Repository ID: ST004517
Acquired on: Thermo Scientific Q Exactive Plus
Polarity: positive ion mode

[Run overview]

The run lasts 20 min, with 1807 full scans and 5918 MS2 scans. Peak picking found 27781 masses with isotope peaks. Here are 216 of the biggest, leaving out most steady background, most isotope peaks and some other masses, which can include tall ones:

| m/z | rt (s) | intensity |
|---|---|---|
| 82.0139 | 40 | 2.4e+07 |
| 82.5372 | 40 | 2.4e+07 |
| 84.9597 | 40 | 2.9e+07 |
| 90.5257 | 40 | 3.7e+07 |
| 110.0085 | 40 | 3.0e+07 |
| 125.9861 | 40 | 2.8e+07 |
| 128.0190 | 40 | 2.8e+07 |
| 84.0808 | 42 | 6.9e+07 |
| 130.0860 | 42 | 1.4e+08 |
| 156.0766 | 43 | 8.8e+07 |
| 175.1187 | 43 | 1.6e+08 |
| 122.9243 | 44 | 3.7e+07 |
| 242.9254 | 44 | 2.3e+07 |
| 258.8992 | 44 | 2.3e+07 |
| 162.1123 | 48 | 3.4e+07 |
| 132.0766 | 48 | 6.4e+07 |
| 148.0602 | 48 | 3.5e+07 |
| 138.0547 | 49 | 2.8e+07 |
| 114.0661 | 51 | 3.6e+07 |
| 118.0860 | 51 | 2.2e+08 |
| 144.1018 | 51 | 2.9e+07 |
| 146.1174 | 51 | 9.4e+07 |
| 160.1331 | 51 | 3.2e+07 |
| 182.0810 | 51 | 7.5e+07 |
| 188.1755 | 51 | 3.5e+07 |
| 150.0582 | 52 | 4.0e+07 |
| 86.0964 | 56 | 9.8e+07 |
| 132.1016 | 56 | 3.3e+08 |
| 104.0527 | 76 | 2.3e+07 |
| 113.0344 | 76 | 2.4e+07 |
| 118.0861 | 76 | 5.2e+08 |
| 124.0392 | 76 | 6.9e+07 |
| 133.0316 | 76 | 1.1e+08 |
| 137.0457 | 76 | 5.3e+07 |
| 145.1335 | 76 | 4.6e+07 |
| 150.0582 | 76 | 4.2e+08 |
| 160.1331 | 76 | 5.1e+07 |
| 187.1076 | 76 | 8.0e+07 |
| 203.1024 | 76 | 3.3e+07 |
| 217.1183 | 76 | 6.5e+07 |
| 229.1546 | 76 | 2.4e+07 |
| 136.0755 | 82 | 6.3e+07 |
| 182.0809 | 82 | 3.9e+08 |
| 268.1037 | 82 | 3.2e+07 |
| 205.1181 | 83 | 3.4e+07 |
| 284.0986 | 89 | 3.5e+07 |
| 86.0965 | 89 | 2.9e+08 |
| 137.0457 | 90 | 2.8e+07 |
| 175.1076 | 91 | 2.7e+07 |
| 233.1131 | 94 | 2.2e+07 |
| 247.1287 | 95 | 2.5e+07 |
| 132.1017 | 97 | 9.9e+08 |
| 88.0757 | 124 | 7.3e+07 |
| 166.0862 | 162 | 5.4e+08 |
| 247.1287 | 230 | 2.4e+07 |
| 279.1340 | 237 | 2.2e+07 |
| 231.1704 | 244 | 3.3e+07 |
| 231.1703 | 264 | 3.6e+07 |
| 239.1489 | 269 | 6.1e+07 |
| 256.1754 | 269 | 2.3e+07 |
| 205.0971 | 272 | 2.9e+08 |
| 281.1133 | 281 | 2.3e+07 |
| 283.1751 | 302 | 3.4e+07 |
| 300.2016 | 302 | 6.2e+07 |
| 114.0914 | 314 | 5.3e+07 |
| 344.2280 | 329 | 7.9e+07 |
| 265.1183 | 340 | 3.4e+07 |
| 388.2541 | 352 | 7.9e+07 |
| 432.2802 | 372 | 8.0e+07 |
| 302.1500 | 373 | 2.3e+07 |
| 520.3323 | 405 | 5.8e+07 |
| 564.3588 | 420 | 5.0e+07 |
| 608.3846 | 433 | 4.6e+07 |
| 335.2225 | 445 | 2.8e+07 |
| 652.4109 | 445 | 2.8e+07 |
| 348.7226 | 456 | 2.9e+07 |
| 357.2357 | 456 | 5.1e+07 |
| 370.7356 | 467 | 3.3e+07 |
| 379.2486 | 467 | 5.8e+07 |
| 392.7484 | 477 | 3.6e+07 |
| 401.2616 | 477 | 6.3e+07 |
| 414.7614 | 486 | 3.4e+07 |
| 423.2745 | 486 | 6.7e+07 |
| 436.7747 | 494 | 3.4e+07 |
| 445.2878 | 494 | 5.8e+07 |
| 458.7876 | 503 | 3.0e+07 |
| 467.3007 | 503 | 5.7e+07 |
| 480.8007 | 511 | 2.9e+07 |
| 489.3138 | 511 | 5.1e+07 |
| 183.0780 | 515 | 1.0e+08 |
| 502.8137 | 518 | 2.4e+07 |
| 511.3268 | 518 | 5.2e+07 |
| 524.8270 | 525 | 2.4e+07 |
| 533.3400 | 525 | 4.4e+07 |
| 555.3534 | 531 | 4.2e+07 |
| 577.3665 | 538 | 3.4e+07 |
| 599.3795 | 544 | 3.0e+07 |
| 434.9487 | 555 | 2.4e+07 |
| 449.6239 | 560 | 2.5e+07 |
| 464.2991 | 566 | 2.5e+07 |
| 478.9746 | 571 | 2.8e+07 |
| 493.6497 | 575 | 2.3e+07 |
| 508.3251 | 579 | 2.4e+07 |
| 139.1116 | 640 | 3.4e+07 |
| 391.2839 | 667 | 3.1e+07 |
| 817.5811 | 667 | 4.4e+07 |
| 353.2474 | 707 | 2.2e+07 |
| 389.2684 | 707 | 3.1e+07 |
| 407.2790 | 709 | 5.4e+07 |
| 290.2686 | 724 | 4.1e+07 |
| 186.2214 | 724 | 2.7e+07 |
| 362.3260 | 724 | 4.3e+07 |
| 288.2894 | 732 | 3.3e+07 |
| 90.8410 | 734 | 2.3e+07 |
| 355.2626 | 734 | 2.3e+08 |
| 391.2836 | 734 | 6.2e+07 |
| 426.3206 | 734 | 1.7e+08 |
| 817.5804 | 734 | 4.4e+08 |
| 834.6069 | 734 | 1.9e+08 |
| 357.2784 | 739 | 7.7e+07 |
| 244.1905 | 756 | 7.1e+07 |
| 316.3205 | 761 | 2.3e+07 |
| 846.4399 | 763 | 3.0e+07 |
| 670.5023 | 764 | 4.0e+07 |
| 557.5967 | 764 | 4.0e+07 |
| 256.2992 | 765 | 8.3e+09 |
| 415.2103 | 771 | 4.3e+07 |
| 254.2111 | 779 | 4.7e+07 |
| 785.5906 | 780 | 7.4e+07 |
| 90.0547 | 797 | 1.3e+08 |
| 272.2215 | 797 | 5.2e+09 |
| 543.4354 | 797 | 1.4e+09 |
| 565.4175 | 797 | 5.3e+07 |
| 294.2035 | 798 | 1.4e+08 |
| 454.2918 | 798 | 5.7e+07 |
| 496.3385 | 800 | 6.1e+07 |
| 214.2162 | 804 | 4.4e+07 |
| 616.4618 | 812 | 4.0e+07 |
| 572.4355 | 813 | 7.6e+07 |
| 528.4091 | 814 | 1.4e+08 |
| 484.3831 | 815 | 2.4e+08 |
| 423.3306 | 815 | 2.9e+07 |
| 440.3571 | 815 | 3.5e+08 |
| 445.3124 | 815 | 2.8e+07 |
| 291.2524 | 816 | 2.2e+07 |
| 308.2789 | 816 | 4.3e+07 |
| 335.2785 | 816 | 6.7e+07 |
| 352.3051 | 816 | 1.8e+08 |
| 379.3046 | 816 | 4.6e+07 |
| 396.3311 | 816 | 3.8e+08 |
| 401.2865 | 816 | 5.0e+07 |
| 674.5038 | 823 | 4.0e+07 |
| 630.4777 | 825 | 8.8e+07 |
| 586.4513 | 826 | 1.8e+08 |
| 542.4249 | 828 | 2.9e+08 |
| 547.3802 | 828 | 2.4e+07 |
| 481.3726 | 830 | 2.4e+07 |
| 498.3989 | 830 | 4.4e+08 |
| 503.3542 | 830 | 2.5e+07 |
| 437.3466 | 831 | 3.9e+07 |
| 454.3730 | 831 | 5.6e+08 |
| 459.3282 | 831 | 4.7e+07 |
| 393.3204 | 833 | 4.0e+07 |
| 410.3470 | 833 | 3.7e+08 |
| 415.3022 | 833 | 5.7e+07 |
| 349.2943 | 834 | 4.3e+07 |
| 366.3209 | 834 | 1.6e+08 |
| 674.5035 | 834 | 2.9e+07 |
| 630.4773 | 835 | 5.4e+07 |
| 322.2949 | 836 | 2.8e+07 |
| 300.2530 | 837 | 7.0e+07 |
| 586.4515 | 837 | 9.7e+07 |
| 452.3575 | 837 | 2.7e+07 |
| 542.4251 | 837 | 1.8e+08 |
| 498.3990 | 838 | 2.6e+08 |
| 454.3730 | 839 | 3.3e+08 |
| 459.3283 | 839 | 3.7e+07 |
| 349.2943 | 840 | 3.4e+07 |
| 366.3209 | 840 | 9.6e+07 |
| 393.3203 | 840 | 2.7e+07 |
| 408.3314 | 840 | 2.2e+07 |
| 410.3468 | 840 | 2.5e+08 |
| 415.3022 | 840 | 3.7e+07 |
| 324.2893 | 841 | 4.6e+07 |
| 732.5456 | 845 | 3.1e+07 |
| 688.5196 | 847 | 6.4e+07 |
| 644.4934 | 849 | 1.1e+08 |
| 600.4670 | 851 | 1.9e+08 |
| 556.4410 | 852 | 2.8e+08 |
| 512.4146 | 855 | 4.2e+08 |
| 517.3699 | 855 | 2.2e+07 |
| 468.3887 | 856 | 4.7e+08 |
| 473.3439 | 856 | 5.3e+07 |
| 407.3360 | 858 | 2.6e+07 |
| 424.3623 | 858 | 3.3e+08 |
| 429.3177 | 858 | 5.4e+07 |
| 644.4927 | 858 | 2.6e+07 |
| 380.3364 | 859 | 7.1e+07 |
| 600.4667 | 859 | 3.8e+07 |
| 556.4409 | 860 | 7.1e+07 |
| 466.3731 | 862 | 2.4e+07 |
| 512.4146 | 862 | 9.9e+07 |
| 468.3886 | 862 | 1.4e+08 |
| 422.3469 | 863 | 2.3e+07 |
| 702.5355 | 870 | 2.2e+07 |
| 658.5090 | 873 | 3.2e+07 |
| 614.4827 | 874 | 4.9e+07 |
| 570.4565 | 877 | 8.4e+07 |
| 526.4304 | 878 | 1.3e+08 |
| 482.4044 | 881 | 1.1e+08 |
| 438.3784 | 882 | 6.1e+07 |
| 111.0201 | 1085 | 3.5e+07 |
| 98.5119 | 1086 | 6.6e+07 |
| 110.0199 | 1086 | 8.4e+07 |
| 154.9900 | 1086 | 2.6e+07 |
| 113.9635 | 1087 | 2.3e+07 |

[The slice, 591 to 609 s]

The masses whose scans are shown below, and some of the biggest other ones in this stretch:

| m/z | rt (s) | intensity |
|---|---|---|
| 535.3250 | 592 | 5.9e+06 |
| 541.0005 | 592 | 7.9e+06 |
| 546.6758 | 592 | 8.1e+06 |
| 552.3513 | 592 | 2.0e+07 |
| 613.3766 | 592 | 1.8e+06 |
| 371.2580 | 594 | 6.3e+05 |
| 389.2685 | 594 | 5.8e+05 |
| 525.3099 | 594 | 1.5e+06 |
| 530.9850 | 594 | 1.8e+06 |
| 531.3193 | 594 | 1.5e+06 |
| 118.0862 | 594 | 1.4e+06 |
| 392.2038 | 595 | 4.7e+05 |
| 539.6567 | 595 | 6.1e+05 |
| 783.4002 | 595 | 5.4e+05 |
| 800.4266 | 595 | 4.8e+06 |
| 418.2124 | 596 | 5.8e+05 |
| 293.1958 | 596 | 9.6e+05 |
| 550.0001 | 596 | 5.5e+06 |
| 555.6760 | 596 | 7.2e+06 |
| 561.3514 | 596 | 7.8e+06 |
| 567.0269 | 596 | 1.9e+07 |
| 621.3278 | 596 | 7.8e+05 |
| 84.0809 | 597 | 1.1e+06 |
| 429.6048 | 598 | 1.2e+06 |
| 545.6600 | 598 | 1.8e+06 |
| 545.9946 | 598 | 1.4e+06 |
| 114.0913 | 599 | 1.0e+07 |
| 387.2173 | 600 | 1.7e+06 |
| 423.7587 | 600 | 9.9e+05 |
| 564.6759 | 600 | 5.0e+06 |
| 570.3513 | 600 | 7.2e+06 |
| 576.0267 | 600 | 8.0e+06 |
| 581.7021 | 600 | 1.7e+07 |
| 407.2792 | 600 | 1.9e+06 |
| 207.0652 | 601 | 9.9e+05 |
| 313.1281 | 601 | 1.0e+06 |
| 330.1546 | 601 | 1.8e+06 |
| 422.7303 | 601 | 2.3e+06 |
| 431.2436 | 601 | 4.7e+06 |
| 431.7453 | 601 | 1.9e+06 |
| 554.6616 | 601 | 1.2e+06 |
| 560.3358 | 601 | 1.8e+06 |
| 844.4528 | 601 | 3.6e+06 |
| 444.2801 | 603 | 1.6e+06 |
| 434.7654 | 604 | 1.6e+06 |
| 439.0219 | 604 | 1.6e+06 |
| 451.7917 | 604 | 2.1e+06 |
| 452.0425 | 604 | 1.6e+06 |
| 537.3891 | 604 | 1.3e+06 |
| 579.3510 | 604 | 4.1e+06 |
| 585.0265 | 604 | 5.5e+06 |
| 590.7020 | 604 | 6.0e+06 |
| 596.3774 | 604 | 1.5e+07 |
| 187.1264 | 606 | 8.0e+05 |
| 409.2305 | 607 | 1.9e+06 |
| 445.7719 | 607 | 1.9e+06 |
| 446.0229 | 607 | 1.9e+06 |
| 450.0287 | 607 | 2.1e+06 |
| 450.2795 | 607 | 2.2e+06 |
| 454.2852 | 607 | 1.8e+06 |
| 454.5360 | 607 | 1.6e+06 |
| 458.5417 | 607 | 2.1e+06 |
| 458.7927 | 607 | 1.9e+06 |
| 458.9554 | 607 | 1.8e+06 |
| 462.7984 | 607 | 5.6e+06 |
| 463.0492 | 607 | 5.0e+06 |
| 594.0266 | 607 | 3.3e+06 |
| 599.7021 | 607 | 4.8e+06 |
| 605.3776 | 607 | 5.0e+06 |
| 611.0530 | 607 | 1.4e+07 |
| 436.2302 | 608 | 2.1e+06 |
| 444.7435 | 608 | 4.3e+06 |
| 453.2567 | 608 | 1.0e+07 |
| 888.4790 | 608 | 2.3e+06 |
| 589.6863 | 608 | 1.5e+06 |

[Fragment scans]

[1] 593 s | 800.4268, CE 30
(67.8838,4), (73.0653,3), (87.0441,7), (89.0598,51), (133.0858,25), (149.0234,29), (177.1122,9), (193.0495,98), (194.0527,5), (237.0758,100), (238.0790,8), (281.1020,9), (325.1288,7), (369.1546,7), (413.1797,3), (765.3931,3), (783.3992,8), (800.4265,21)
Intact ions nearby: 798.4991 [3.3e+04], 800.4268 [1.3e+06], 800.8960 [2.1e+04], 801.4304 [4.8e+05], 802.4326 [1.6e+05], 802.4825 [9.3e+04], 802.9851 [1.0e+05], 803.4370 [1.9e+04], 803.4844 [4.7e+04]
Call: Assigned ions: 237.0758 C12H13O5+, 193.0495 C10H9O4+. Best ion formula, uncertain: C36H66NO18+.

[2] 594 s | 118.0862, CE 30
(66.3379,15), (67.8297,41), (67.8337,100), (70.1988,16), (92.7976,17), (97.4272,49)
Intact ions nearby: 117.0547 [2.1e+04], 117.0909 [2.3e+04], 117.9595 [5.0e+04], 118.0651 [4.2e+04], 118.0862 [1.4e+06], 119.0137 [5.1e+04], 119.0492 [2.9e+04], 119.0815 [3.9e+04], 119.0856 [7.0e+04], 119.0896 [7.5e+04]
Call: Best ion formula, uncertain: C5H12NO2+. This scan alone may not settle the call. Some main peaks are unassigned, so the spectrum may be mixed.

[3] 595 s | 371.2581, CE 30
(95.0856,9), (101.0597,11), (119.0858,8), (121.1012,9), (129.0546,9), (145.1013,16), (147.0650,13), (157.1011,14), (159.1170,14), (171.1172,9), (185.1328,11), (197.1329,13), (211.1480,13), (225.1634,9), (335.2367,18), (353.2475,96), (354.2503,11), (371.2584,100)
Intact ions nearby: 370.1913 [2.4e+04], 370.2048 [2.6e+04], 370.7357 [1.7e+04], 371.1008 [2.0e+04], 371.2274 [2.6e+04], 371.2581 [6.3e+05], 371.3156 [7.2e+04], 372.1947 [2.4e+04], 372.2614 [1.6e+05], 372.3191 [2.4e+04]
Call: Composition C24H35O3+; not identified further. Likely class: Steroids and steroid derivatives.

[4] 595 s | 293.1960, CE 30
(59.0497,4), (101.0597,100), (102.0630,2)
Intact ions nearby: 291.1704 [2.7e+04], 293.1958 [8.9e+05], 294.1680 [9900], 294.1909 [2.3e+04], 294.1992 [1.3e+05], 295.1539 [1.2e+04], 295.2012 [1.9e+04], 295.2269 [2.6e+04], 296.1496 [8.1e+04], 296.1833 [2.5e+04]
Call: Fragments: 101.0597 C5H9O2+, 59.0497 C3H7O+. Ion C14H29O6+, likely [M+H]+ of C14H28O6; structure open.

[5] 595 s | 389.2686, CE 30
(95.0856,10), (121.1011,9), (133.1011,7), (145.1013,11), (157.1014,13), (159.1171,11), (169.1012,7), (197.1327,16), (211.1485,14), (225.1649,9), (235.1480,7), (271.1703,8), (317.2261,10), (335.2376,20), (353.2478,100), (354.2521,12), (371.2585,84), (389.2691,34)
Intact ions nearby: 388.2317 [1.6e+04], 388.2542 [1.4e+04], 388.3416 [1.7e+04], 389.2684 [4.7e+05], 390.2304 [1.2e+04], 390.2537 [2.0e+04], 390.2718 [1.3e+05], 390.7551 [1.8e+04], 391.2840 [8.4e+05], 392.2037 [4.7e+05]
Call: Peaks explained: 371.2585 C24H35O3+, 353.2478 C24H33O2+, 335.2376 C24H31O+. Composition C24H37O4+; not identified further. Likely class: Steroids and steroid derivatives.

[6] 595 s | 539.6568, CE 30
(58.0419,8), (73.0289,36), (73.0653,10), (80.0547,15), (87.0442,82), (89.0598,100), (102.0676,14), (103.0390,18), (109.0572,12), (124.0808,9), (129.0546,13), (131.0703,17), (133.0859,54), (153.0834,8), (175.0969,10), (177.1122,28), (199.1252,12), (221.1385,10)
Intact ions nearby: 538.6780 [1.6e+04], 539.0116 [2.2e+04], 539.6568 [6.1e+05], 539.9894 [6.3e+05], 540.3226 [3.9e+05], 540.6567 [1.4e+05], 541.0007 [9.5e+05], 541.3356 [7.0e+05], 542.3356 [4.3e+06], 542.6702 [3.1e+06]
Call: Low-mass fragments fit 133.0859 C6H13O3+, 103.0390 C4H7O3+, 89.0598 C4H9O2+, 87.0442 C4H7O2+, 73.0289 C3H5O2+. Possible markers: 133.0859 (polyethylene glycol unit), 89.0598 (polyethylene glycol unit). The spectrum may be mixed.

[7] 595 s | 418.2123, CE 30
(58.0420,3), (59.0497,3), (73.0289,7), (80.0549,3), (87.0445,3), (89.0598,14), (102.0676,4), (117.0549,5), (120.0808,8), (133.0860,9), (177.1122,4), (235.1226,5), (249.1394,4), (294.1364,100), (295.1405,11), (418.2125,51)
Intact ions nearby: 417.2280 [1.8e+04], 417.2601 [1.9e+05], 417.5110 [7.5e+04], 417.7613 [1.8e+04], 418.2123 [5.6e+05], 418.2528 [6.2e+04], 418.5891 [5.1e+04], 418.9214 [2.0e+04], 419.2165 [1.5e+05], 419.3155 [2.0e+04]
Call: Low-mass fragments fit 133.0860 C6H13O3+, 120.0808 C8H10N+, 117.0549 C5H9O3+, 89.0598 C4H9O2+, 73.0289 C3H5O2+. Tentative formulas, best first: C25H28N3O3+ 0.48.

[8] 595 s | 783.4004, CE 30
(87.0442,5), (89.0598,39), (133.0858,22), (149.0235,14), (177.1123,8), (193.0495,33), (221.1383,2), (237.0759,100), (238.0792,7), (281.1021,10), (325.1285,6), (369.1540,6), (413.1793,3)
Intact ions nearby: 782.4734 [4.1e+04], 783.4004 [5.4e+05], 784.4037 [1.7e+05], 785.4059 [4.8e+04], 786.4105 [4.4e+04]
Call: Low-mass fragments fit 133.0858 C6H13O3+, 89.0598 C4H9O2+. Possible markers: 133.0858 (polyethylene glycol unit), 89.0598 (polyethylene glycol unit).

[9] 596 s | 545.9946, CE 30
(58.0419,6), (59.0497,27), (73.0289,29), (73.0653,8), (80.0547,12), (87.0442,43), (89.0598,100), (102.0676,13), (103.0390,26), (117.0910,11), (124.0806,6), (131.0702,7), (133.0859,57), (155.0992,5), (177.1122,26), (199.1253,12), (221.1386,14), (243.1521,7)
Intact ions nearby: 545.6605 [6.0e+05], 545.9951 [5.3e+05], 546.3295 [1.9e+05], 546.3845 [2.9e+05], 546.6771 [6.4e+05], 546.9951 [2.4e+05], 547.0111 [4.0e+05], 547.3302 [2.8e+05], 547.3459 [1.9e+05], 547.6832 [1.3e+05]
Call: Low-mass fragments fit 133.0859 C6H13O3+, 89.0598 C4H9O2+, 87.0442 C4H7O2+, 73.0289 C3H5O2+, 59.0497 C3H7O+. Possible markers: 133.0859 (polyethylene glycol unit), 89.0598 (polyethylene glycol unit). The spectrum may be mixed.

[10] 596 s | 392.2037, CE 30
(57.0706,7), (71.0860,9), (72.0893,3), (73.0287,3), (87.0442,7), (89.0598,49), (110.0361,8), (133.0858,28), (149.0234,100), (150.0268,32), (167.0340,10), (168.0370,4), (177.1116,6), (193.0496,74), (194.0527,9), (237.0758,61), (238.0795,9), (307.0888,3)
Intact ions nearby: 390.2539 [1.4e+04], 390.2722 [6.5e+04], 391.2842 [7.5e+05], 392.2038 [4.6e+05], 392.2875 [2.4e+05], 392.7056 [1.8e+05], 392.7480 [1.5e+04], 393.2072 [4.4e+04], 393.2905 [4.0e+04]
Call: Low-mass fragments fit 133.0858 C6H13O3+, 89.0598 C4H9O2+, 87.0442 C4H7O2+, 71.0860 C5H11+, 57.0706 C4H9+. Possible markers: 133.0858 (polyethylene glycol unit), 89.0598 (polyethylene glycol unit).

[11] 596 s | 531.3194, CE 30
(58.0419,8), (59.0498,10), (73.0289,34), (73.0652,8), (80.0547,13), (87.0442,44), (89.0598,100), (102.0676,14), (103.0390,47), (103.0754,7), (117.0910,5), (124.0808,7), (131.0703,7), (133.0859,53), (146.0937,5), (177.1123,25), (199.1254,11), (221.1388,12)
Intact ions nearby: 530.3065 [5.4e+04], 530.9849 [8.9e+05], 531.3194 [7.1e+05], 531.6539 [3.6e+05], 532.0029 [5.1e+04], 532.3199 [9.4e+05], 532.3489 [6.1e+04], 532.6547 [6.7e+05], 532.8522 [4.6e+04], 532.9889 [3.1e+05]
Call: Low-mass fragments fit 133.0859 C6H13O3+, 103.0390 C4H7O3+, 89.0598 C4H9O2+, 87.0442 C4H7O2+, 73.0289 C3H5O2+. Possible markers: 133.0859 (polyethylene glycol unit), 89.0598 (polyethylene glycol unit). The spectrum may be mixed.

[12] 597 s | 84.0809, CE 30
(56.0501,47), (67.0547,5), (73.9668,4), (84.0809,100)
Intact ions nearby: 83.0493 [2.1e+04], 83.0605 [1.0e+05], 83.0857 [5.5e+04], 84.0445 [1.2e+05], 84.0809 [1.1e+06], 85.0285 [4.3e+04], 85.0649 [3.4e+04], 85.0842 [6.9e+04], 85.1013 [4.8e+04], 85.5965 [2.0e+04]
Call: Fragment formulas: 67.0547 C5H7+, 56.0501 C3H6N+. Composition C5H10N+; not identified further.
Structure candidates for C5H9N [M+H]+, most likely first:
2-ethylidenecyclopropan-1-amine, CC=C1CC1N: 0.12
1,2,3,6-Tetrahydropyridine, C1=CCNCC1: 0.08
2-Methylbutyronitrile, CCC(C)C#N: 0.07
other: 0.73

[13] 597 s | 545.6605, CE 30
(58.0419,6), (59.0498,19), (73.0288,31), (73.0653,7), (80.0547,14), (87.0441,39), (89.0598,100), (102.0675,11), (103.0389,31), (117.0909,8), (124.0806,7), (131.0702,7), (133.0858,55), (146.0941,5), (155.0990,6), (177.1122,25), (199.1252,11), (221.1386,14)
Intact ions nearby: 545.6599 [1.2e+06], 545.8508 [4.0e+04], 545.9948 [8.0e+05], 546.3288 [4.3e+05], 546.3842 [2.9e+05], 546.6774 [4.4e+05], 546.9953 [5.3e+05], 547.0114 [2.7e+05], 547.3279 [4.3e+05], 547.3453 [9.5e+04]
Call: Low-mass fragments fit 133.0858 C6H13O3+, 103.0389 C4H7O3+, 89.0598 C4H9O2+, 87.0441 C4H7O2+, 73.0288 C3H5O2+. Possible markers: 133.0858 (polyethylene glycol unit), 89.0598 (polyethylene glycol unit). The spectrum may be mixed.

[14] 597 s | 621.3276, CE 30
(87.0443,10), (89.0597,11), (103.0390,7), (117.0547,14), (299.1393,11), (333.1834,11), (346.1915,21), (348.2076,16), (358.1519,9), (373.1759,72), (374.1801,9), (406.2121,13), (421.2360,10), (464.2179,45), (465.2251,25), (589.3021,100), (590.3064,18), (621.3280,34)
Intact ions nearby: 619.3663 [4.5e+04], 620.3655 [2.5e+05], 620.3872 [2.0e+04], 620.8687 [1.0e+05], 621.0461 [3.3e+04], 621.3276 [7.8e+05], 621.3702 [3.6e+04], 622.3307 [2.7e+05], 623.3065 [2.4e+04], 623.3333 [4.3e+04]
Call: Mass differences fit CH4O to 589.3021. Assigned product ions: 589.3021 C33H41N4O6+, 464.2179 C26H30N3O5+, 373.1759 C20H25N2O5+, 346.1915 C22H24N3O+. Best ion formula, uncertain: C34H45N4O7+.

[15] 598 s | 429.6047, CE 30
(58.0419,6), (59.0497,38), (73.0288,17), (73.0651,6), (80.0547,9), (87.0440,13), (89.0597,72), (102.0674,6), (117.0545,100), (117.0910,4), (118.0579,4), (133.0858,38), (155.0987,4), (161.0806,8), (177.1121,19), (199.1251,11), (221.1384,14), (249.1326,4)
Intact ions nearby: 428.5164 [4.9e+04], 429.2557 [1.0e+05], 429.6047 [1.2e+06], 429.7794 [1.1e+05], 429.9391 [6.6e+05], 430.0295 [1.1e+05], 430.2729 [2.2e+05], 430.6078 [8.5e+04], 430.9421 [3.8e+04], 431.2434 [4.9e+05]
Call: Low-mass fragments fit 133.0858 C6H13O3+, 117.0545 C5H9O3+, 89.0597 C4H9O2+, 73.0288 C3H5O2+, 59.0497 C3H7O+. Possible markers: 133.0858 (polyethylene glycol unit), 89.0597 (polyethylene glycol unit). The spectrum may be mixed.

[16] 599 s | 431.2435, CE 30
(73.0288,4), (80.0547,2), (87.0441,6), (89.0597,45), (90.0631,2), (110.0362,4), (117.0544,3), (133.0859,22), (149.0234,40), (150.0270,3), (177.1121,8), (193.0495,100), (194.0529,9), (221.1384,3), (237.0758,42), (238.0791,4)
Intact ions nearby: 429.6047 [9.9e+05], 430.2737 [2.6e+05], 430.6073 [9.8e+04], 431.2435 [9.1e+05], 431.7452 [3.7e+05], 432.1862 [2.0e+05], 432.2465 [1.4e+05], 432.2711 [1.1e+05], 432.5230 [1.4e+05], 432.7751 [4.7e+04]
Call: Reads as multiply charged ion. Another ion of the same compound would help confirm this.

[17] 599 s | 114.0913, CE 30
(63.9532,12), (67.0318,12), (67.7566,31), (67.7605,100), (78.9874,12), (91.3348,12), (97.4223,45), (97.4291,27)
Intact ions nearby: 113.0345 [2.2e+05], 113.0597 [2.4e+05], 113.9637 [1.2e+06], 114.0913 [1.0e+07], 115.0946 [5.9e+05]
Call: Best ion formula, uncertain: C6H12NO+. Some main peaks are unassigned, so the spectrum may be mixed.

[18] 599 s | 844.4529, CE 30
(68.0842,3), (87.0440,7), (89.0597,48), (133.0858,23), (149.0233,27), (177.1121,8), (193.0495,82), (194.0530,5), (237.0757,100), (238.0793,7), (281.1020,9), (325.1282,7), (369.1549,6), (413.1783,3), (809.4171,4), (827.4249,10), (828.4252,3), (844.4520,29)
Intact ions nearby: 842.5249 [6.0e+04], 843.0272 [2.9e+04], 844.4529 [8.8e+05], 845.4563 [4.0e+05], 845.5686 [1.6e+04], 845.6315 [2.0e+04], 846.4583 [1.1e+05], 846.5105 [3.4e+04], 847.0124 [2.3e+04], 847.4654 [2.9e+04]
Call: Mass differences fit NH3 to 827.4249. Low-mass fragments fit 133.0858 C6H13O3+, 89.0597 C4H9O2+, 87.0440 C4H7O2+. Possible markers: 133.0858 (polyethylene glycol unit), 89.0597 (polyethylene glycol unit).

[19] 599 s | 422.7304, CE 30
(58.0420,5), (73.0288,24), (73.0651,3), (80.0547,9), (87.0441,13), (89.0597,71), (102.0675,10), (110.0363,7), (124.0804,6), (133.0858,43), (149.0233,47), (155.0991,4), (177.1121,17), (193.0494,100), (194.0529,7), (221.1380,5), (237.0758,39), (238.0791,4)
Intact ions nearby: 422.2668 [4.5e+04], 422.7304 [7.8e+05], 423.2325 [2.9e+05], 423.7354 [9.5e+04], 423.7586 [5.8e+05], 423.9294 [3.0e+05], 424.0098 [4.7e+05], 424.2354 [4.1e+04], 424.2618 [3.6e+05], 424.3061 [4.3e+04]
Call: Low-mass fragments fit 133.0858 C6H13O3+, 89.0597 C4H9O2+, 87.0441 C4H7O2+, 73.0288 C3H5O2+. Possible markers: 133.0858 (polyethylene glycol unit), 89.0597 (polyethylene glycol unit).

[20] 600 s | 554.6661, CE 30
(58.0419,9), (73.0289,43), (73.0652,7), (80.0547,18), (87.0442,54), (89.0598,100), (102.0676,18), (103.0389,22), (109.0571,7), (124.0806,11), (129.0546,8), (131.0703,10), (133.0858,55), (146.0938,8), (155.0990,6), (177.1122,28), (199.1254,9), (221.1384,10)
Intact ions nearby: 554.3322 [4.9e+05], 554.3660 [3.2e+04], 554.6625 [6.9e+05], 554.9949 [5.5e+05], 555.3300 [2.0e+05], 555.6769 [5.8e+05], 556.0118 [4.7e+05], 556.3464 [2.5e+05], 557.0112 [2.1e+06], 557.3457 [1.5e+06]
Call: Low-mass fragments fit 133.0858 C6H13O3+, 103.0389 C4H7O3+, 89.0598 C4H9O2+, 87.0442 C4H7O2+, 73.0289 C3H5O2+. Possible markers: 133.0858 (polyethylene glycol unit), 89.0598 (polyethylene glycol unit). The spectrum may be mixed.

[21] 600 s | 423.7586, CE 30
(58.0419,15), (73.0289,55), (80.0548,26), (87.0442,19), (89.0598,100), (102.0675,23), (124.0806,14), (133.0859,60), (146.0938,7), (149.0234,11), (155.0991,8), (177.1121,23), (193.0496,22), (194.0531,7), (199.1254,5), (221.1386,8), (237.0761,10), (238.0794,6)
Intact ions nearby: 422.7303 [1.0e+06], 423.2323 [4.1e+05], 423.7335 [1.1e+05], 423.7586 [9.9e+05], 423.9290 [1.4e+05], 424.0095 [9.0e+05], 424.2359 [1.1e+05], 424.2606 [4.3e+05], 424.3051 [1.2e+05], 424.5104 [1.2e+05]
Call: Low-mass fragments fit 133.0859 C6H13O3+, 89.0598 C4H9O2+, 87.0442 C4H7O2+, 73.0289 C3H5O2+. Possible markers: 133.0859 (polyethylene glycol unit), 89.0598 (polyethylene glycol unit). The spectrum may be mixed.

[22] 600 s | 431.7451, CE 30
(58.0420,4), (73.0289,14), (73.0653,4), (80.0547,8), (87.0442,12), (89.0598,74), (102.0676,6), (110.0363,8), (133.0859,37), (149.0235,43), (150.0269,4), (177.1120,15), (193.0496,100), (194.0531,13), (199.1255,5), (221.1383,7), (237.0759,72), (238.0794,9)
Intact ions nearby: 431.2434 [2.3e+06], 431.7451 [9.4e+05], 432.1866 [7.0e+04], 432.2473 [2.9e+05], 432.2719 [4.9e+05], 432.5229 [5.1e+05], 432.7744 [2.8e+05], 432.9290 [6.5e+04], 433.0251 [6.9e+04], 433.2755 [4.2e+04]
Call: Low-mass fragments fit 133.0859 C6H13O3+, 89.0598 C4H9O2+, 87.0442 C4H7O2+, 73.0289 C3H5O2+. Possible markers: 133.0859 (polyethylene glycol unit), 89.0598 (polyethylene glycol unit). The spectrum may be mixed.

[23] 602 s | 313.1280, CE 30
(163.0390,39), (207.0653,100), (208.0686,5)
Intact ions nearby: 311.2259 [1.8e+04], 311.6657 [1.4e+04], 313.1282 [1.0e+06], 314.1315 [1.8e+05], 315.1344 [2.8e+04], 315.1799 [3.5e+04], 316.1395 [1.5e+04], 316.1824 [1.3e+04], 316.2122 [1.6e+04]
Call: Fragments: 207.0653 C11H11O4+, 163.0390 C9H7O3+. Ion C15H21O7+, likely [M+H]+ of C15H20O7; structure open.
Structure candidates for C15H20O7 [M+H]+, most likely first:
COC(=O)c1ccc(C(=O)OCCOCCOCCO)cc1 (in silico): 0.11
COC(=O)c1ccccc1C(=O)OCCOCCOCCO (in silico): 0.04
other: 0.85

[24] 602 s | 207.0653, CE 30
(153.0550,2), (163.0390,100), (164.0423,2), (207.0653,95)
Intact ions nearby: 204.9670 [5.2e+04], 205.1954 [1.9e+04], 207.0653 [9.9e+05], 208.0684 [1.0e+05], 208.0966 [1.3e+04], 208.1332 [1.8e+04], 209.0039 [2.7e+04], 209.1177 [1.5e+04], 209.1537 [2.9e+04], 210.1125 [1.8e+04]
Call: Composition C11H11O4+; not identified further.

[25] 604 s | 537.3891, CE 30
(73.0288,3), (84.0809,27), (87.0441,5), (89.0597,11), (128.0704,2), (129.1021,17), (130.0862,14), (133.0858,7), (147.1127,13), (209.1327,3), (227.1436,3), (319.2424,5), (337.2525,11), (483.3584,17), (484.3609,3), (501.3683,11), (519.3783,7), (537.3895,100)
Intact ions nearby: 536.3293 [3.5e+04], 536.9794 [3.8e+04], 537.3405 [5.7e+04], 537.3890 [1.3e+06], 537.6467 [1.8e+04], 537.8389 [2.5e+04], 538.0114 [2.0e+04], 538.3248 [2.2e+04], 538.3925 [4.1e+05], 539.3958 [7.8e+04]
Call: Assigned ions: 483.3584 C30H47N2O3+, 84.0809 C5H10N+. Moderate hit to Lys-CA, CC(CCC(=O)NC(CCCCN)C(=O)O)C1CCC2C3C(O)CC4CC(O)CCC4(C)C3CC(O)C12C; C30H52N2O6 as [M+H]+. The formula is firmer than the structure. The isomer Lys-bMCA (CC(CCC(=O)NC(CCCCN)C(=O)O)C1CCC2C3C(O)C(O)C4CC(O)CCC4(C)C3CCC12C) fits about as well.

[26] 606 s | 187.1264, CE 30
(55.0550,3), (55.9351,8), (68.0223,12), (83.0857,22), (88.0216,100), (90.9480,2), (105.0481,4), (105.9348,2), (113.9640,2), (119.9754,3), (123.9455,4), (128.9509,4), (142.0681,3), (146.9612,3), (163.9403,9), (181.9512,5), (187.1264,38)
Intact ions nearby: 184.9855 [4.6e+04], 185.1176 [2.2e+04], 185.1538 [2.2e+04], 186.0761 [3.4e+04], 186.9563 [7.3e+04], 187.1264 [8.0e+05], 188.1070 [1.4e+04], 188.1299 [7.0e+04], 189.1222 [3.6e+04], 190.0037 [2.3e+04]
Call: Assigned ions: 88.0216 C3H6NS+, 83.0857 C6H11+. Tentatively 3-cyclohexyl-1,1-dimethylthiourea, CN(C)C(=S)NC1CCCCC1 or a related isomer (C9H18N2S, [M+H]+).
Structure candidates for C9H18N2S [M+H]+, most likely first:
3-cyclohexyl-1,1-dimethylthiourea, CN(C)C(=S)NC1CCCCC1: 0.47
other: 0.53

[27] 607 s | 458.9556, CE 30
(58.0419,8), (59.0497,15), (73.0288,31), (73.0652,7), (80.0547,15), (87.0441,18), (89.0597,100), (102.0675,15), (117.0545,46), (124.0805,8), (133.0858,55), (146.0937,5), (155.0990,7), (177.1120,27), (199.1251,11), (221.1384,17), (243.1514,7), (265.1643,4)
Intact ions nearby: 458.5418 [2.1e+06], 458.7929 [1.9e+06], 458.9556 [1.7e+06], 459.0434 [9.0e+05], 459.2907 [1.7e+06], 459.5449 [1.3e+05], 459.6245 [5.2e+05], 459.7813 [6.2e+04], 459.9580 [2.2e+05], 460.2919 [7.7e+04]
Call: Low-mass fragments fit 133.0858 C6H13O3+, 117.0545 C5H9O3+, 89.0597 C4H9O2+, 87.0441 C4H7O2+, 73.0288 C3H5O2+. Possible markers: 133.0858 (polyethylene glycol unit), 89.0597 (polyethylene glycol unit). The spectrum may be mixed.

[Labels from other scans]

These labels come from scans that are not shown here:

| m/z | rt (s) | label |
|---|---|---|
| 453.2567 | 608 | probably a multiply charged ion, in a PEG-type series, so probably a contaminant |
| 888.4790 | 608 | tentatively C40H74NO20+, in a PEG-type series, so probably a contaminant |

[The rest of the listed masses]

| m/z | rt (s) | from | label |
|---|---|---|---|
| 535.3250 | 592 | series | likely a PEG-type polymer or detergent, one of a series with steps of C2H4O |
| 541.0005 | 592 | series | likely a PEG-type polymer or detergent, one of a series with steps of C2H4O |
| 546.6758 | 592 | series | likely a PEG-type polymer or detergent, one of a series with steps of C2H4O |
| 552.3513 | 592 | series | likely a PEG-type polymer or detergent, one of a series with steps of C2H4O |
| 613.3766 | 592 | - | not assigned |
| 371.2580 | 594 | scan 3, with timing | C24H35O3+, probably an in-source fragment of the molecule that gives 389.2685 (C24H37O4+) |
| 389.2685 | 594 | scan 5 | C24H37O4+ |
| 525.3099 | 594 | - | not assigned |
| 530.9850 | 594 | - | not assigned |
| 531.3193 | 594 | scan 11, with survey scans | probably an isotope peak of 530.9850 |
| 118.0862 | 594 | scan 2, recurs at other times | tentatively C5H12NO2+ (the spectrum may be mixed) (perhaps background, or a peak's tail) |
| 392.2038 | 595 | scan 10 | not assigned |
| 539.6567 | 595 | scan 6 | not assigned |
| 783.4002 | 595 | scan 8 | not assigned |
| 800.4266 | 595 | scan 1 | tentatively C36H66NO18+, in a PEG-type series, so probably a contaminant |
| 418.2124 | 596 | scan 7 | not assigned |
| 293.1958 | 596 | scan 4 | probably C14H28O6 [M+H]+ |
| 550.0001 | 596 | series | likely a PEG-type polymer or detergent, one of a series with steps of C2H4O |
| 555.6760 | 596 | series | likely a PEG-type polymer or detergent, one of a series with steps of C2H4O |
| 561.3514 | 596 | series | likely a PEG-type polymer or detergent, one of a series with steps of C2H4O |
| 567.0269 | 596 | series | likely a PEG-type polymer or detergent, one of a series with steps of C2H4O |
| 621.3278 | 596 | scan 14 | tentatively C34H45N4O7+ |
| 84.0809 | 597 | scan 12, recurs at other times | C5H10N+ (perhaps background, or a peak's tail) |
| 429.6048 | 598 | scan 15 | not assigned |
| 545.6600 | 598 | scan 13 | not assigned |
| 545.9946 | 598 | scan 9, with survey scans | probably an isotope peak of 545.6600 |
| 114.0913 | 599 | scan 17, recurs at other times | tentatively C6H12NO+ (the spectrum may be mixed) (perhaps background, or a peak's tail) |
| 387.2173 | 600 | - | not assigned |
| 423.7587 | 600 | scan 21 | not assigned |
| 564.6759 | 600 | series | likely a PEG-type polymer or detergent, one of a series with steps of C2H4O |
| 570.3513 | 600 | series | likely a PEG-type polymer or detergent, one of a series with steps of C2H4O |
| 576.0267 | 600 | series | likely a PEG-type polymer or detergent, one of a series with steps of C2H4O |
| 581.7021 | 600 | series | likely a PEG-type polymer or detergent, one of a series with steps of C2H4O |
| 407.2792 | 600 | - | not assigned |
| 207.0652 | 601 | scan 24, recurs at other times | C11H11O4+ (perhaps background, or a peak's tail) |
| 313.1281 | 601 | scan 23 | probably C15H20O7 [M+H]+ |
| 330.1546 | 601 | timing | probably [M+NH4]+ of the molecule that gives 313.1281 (C15H20O7) |
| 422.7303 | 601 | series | likely a PEG-type polymer or detergent, one of a series with steps of C2H4O |
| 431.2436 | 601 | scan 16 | probably a multiply charged ion, in a PEG-type series, so probably a contaminant |
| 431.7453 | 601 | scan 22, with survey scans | probably an isotope peak of 431.2436 |
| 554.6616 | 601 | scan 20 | not assigned |
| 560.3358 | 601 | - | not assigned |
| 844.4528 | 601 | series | likely a PEG-type polymer or detergent, one of a series with steps of C2H4O |
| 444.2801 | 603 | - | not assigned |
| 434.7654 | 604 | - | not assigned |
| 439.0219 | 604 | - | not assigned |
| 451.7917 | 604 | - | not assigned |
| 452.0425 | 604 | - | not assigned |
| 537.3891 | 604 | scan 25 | tentatively Lys-CA or an isomer, C30H52N2O6 [M+H]+ |
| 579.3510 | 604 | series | likely a PEG-type polymer or detergent, one of a series with steps of C2H4O |
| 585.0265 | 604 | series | likely a PEG-type polymer or detergent, one of a series with steps of C2H4O |
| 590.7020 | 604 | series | likely a PEG-type polymer or detergent, one of a series with steps of C2H4O |
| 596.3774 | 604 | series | likely a PEG-type polymer or detergent, one of a series with steps of C2H4O |
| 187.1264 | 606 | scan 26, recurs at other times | tentatively 3-cyclohexyl-1,1-dimethylthiourea or an isomer, C9H18N2S [M+H]+ (perhaps background, or a peak's tail) |
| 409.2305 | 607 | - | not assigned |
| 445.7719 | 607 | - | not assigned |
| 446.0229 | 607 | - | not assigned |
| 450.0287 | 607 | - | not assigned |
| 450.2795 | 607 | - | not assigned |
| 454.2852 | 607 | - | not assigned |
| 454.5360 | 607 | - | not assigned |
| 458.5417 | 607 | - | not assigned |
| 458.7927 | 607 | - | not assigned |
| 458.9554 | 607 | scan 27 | not assigned |
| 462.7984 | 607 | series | likely a PEG-type polymer or detergent, one of a series with steps of C2H4O |
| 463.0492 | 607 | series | likely a PEG-type polymer or detergent, one of a series with steps of C2H4O |
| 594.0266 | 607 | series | likely a PEG-type polymer or detergent, one of a series with steps of C2H4O |
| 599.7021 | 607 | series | likely a PEG-type polymer or detergent, one of a series with steps of C2H4O |
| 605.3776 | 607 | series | likely a PEG-type polymer or detergent, one of a series with steps of C2H4O |
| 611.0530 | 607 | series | likely a PEG-type polymer or detergent, one of a series with steps of C2H4O |
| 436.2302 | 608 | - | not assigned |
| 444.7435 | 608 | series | likely a PEG-type polymer or detergent, one of a series with steps of C2H4O |
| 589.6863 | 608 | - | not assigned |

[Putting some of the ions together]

- At 601 s, 2 masses probably come from one molecule, C15H20O7: 313.1281 [M+H]+ and 330.1546 [M+NH4]+.